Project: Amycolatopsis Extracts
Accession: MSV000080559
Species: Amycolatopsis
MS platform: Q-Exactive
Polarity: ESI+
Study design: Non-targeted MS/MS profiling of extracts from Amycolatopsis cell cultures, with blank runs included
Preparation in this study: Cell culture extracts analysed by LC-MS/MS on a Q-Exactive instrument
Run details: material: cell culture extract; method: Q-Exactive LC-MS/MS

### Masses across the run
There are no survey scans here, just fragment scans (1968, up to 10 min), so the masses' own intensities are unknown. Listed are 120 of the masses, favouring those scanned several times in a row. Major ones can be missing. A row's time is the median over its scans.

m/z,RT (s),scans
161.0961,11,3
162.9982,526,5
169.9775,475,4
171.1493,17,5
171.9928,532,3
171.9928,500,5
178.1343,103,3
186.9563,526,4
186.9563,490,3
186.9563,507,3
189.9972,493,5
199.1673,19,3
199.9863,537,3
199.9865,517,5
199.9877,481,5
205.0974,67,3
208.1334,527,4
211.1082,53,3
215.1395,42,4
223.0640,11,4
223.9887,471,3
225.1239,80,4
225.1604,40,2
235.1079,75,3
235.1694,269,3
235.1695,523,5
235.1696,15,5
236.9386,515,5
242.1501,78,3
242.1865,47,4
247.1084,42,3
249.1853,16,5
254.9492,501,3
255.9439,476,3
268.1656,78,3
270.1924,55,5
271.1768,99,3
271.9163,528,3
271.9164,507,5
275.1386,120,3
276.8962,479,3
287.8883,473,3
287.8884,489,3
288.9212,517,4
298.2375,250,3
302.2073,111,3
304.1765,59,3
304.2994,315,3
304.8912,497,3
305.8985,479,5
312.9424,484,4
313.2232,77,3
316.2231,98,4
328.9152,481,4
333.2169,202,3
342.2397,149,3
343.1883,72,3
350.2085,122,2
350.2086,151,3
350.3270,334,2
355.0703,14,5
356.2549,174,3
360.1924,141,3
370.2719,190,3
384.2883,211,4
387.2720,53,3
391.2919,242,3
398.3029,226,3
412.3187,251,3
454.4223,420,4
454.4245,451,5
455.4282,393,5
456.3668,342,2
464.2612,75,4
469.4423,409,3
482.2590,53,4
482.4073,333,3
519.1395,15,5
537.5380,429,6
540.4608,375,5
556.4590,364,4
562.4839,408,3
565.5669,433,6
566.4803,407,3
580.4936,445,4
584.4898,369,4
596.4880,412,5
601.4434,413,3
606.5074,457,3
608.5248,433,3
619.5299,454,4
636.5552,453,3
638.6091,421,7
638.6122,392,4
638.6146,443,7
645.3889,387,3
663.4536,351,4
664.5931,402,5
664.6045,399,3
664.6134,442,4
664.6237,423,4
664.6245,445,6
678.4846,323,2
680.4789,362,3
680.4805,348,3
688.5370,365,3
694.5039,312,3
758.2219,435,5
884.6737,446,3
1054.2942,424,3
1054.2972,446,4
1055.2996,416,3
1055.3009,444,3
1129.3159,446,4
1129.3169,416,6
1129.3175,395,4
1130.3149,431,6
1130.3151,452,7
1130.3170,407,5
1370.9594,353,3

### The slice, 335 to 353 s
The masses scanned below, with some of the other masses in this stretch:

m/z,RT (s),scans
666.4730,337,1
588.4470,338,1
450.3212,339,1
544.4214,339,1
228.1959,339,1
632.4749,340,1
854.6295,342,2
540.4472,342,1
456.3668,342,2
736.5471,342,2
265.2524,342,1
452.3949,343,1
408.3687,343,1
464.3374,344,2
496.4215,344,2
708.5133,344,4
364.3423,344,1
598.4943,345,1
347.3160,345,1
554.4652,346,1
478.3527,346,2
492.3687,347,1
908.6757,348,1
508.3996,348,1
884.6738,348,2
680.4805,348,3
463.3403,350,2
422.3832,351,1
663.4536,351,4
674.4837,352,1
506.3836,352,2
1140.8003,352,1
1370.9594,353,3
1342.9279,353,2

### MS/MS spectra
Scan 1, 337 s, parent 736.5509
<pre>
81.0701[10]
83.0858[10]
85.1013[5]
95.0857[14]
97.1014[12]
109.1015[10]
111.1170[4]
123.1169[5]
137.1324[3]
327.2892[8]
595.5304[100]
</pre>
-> Tentative formulas, best first: C39H79NO9P+, score 0.52; C46H74NO6+, score 0.47. Top candidate: [M+H]+ of C39H78NO9P. Assuming C39H79NO9P+: fragments: 595.5304 C37H71O5+, 327.2892 C20H39O3+, 123.1169 C9H15+, 109.1015 C8H13+, 97.1014 C7H13+, 95.0857 C7H11+, 85.1013 C6H13+, 83.0858 C6H11+, 81.0701 C6H9+. Mass differences fit C2H8NO4P to 595.5304.

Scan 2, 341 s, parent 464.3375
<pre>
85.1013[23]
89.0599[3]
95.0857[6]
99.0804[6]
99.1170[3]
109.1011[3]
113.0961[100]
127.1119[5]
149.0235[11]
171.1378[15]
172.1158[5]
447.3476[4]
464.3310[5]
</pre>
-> Best ion formula, uncertain: C27H46NO5+.
Annotated peaks: 85.1013: C6H13+; 95.0857: C7H11+; 99.0804: C6H11O+; 113.0961: C7H13O+; 127.1119: C8H15O+; 149.0235: C8H5O3+; 171.1378: C10H19O2+

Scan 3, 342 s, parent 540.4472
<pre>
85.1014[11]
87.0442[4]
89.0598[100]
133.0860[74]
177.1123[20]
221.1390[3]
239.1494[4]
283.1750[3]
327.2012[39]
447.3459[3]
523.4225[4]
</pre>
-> Tentatively CCCCCCCCCCCCCCOCCOCCOCCOCCOCCOCCOCCO or a related isomer (C28H58O8, [M+NH4]+). Class: Organooxygen compounds.
Annotated peaks: 85.1014: C6H13+; 239.1494: C10H23O6+; 327.2012: C14H31O8+

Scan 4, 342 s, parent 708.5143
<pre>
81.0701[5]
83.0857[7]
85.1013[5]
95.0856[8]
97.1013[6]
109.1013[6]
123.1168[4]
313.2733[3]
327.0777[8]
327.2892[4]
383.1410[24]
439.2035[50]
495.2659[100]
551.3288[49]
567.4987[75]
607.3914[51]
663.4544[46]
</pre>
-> The ion is C37H75NO9P+. This scan alone may not settle the call. Some main peaks are unassigned, so the spectrum may be mixed.

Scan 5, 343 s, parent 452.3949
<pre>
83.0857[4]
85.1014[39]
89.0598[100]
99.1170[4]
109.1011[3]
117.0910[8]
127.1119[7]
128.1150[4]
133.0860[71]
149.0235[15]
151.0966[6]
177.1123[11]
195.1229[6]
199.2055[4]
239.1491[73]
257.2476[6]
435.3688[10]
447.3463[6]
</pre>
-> Tentatively CCCCCCCCCCCCCCOCCOCCOCCOCCOCCO or a related isomer (C24H50O6, [M+NH4]+). Class: Organooxygen compounds.
Annotated peaks: 85.1014: C6H13+; 117.0910: C6H13O2+; 127.1119: C8H15O+; 151.0966: C6H15O4+; 195.1229: C8H19O5+; 239.1491: C10H23O6+; 435.3688: C24H51O6+ loss of NH3

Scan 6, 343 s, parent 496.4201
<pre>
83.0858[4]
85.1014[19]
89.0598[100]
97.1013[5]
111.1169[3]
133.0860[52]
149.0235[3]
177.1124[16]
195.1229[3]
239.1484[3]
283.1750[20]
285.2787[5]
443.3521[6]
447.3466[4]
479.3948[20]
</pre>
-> Tentatively 3,6,9,12,15,18-Hexaoxadotriacontan-1-ol, CCCCCCCCCCCCCCOCCOCCOCCOCCOCCOCCO or a related isomer (C26H54O7, [M+NH4]+). Class: Organooxygen compounds.
Annotated peaks: 85.1014: C6H13+; 97.1013: C7H13+; 283.1750: C12H27O7+; 479.3948: C26H55O7+ loss of NH3

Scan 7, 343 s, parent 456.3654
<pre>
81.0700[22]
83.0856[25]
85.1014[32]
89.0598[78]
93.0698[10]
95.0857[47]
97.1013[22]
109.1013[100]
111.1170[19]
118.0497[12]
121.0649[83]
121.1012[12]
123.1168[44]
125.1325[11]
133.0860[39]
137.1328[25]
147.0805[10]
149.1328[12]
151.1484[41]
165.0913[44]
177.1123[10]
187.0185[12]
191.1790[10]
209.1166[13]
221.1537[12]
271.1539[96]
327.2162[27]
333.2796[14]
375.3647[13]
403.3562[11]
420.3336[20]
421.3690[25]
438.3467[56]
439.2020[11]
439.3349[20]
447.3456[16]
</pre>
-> Fragments with one fitting formula: 151.1484 C11H19+, 149.1328 C11H17+, 137.1328 C10H17+, 133.0860 C6H13O3+, 125.1325 C9H17+, 123.1168 C9H15+, 121.1012 C9H13+, 121.0649 C8H9O+, 118.0497 C4H8NO3+, 111.1170 C8H15+, 109.1013 C8H13+, 97.1013 C7H13+, 95.0857 C7H11+, 93.0698 C7H9+, 89.0598 C4H9O2+, 85.1014 C6H13+, 83.0856 C6H11+, 81.0700 C6H9+. Commonly read as 133.0860 (polyethylene glycol unit), 89.0598 (polyethylene glycol unit), though other structures fit.

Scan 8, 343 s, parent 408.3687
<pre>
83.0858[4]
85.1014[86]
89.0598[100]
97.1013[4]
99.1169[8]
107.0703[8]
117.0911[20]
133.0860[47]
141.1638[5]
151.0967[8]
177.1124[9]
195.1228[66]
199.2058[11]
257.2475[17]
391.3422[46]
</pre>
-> C22H50NO5+; most likely C22H46O5 as [M+NH4]+. No structure assigned. Class: Organooxygen compounds.
Annotated peaks: 83.0858: C6H11+; 85.1014: C6H13+; 97.1013: C7H13+; 99.1169: C7H15+; 107.0703: C4H11O3+; 117.0911: C6H13O2+; 141.1638: C10H21+; 151.0967: C6H15O4+; 195.1228: C8H19O5+; 199.2058: C13H27O+; 391.3422: C22H47O5+ loss of NH3
Possible structures for C22H46O5 [M+NH4]+ (probability): CCCCCCCCCCOCC(C)OCC(C)OCC(C)OCC(C)O: 0.25; 2-[2-[2-(2-tetradecoxyethoxy)ethoxy]ethoxy]ethanol, CCCCCCCCCCCCCCOCCOCCOCCOCCO: 0.14; 1-[2-[2-[2-(2-butoxyethoxy)ethoxy]ethoxy]ethoxy]decane, CCCCCCCCCCOCCOCCOCCOCCOCCCC: 0.10; something else: 0.51

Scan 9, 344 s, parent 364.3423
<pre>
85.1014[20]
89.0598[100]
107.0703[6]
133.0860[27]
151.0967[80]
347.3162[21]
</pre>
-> Tentatively 2-[2-(2-tetradecoxyethoxy)ethoxy]ethanol, CCCCCCCCCCCCCCOCCOCCOCCO or a related isomer (C20H42O4, [M+NH4]+). Class: Organooxygen compounds.
Annotated peaks: 85.1014: C6H13+; 107.0703: C4H11O3+; 151.0967: C6H15O4+; 347.3162: C20H43O4+ loss of NH3

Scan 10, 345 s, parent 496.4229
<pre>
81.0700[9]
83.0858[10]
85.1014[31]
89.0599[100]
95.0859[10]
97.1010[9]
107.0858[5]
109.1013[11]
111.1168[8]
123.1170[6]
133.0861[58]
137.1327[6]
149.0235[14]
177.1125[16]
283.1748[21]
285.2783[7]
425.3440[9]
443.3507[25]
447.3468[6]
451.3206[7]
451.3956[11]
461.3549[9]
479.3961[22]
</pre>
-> Tentatively 3,6,9,12,15,18-Hexaoxadotriacontan-1-ol, CCCCCCCCCCCCCCOCCOCCOCCOCCOCCOCCO or a related isomer (C26H54O7, [M+NH4]+). Class: Organooxygen compounds.
Annotated peaks: 81.0700: C6H9+; 83.0858: C6H11+; 85.1014: C6H13+; 95.0859: C7H11+; 97.1010: C7H13+; 107.0858: C8H11+; 109.1013: C8H13+; 111.1168: C8H15+; 123.1170: C9H15+; 137.1327: C10H17+; 283.1748: C12H27O7+; 479.3961: C26H55O7+ loss of NH3

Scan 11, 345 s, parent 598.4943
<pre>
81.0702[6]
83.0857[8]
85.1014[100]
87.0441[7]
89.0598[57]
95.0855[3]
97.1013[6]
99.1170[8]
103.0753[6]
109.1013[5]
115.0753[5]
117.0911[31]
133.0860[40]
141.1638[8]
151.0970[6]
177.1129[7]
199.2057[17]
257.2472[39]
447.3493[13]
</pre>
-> Fragments with one fitting formula: 141.1638 C10H21+, 133.0860 C6H13O3+, 117.0911 C6H13O2+, 109.1013 C8H13+, 103.0753 C5H11O2+, 99.1170 C7H15+, 97.1013 C7H13+, 89.0598 C4H9O2+, 87.0441 C4H7O2+, 85.1014 C6H13+, 83.0857 C6H11+, 81.0702 C6H9+. Commonly read as 133.0860 (polyethylene glycol unit), 89.0598 (polyethylene glycol unit), though other structures fit.

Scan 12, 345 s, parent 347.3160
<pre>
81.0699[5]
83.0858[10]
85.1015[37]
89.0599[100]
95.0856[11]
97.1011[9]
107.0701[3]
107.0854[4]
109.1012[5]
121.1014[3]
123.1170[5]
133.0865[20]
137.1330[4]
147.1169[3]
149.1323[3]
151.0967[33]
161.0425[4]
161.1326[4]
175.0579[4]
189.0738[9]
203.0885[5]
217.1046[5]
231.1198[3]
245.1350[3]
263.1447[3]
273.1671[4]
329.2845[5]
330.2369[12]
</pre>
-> Appears at about the same time as scan 9, and together they fit one molecule, C20H42O4, as [M+NH4]+ there and [M+H]+ here. Tentatively 2-[2-(2-tetradecoxyethoxy)ethoxy]ethanol, CCCCCCCCCCCCCCOCCOCCOCCO or a related isomer (C20H42O4, [M+H]+). Class: Organooxygen compounds.
Annotated peaks: 81.0699: C6H9+; 83.0858: C6H11+; 85.1015: C6H13+; 95.0856: C7H11+; 97.1011: C7H13+; 107.0854: C8H11+; 109.1012: C8H13+; 123.1170: C9H15+; 151.0967: C6H15O4+ loss of C14H28

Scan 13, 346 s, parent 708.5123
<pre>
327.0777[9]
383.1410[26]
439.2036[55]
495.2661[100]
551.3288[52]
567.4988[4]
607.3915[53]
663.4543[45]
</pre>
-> Tentative formulas, best first: C44H71NO4P+, score 0.11. Mass differences fit C2H7N to 663.4543.

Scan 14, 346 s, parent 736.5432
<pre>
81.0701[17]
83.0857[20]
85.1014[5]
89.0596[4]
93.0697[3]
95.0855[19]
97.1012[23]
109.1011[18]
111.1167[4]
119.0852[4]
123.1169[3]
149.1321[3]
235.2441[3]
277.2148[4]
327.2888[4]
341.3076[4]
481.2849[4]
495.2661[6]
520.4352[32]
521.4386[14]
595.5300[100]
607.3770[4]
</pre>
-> Fragments with one fitting formula: 109.1011 C8H13+, 97.1012 C7H13+, 95.0855 C7H11+, 83.0857 C6H11+, 81.0701 C6H9+.

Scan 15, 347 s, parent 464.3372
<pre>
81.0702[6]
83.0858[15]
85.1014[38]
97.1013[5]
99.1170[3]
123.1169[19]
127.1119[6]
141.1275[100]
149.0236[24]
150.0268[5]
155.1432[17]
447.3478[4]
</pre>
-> Tentative formulas, best first: C27H46NO5+, score 0.83. Assuming C27H46NO5+: assigned ions: 155.1432 C10H19O+, 149.0236 C8H5O3+, 141.1275 C9H17O+, 127.1119 C8H15O+, 123.1169 C9H15+, 97.1013 C7H13+, 85.1014 C6H13+, 83.0858 C6H11+, 81.0702 C6H9+.

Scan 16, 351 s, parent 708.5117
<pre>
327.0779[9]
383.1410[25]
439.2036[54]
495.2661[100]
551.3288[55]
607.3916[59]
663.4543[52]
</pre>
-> Tentative formulas, best first: C44H71NO4P+, score 0.11. Mass differences fit C2H7N to 663.4543.

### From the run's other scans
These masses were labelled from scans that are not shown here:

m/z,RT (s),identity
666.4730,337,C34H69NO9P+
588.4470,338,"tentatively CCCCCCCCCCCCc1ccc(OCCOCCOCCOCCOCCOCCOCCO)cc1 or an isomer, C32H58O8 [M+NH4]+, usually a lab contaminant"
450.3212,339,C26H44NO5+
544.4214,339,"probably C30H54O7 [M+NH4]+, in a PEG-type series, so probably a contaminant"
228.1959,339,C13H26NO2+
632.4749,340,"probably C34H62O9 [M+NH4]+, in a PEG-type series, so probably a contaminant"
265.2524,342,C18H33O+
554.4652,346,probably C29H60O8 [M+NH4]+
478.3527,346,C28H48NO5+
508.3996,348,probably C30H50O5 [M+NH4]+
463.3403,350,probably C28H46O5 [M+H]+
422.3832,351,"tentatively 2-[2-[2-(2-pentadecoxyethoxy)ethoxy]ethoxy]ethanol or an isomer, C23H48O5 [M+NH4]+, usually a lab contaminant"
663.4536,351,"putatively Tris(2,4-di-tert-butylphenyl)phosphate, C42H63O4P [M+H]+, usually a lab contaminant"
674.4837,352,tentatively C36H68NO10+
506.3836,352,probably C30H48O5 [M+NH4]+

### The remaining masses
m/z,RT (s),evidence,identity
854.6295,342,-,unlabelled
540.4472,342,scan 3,"tentatively CCCCCCCCCCCCCCOCCOCCOCCOCCOCCOCCOCCO or an isomer, C28H58O8 [M+NH4]+, usually a lab contaminant"
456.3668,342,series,"likely a PEG-type polymer or detergent, one of a series with steps of C2H4O"
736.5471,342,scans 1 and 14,unlabelled
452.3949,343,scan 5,"tentatively CCCCCCCCCCCCCCOCCOCCOCCOCCOCCO or an isomer, C24H50O6 [M+NH4]+, usually a lab contaminant"
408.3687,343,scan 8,"probably C22H46O5 [M+NH4]+, in a PEG-type series, so probably a contaminant"
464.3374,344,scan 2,tentatively C27H46NO5+
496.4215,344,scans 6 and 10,"tentatively 3,6,9,12,15,18-Hexaoxadotriacontan-1-ol or an isomer, C26H54O7 [M+NH4]+, usually a lab contaminant"
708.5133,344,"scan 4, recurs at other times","probably C37H75NO9P+ (the spectrum may be mixed) (perhaps background, or a peak's tail)"
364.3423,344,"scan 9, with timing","probably [M+NH4]+ of the molecule that gives 347.3160 (tentatively 2-[2-(2-tetradecoxyethoxy)ethoxy]ethanol or an isomer), usually a lab contaminant"
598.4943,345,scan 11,unlabelled
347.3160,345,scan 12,"tentatively 2-[2-(2-tetradecoxyethoxy)ethoxy]ethanol or an isomer, C20H42O4 [M+H]+, usually a lab contaminant"
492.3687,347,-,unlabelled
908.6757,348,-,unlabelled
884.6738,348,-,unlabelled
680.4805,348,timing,"probably [M+NH4]+ of the molecule that gives 663.4536 (putatively Tris(2,4-di-tert-butylphenyl)phosphate), usually a lab contaminant"
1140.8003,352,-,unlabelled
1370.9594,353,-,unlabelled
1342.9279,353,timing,"probably [2M+NH4]+ of the molecule that gives 663.4536 (putatively Tris(2,4-di-tert-butylphenyl)phosphate), usually a lab contaminant"

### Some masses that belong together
- At 345 s, 2 masses probably come from one molecule, tentatively 2-[2-(2-tetradecoxyethoxy)ethoxy]ethanol or an isomer (C20H42O4), usually a lab contaminant: 347.3160 [M+H]+ and 364.3423 [M+NH4]+.
- At 351 s, 3 masses probably come from one molecule, putatively Tris(2,4-di-tert-butylphenyl)phosphate (C42H63O4P), usually a lab contaminant: 663.4536 [M+H]+, 680.4805 [M+NH4]+ and 1342.9279 [2M+NH4]+.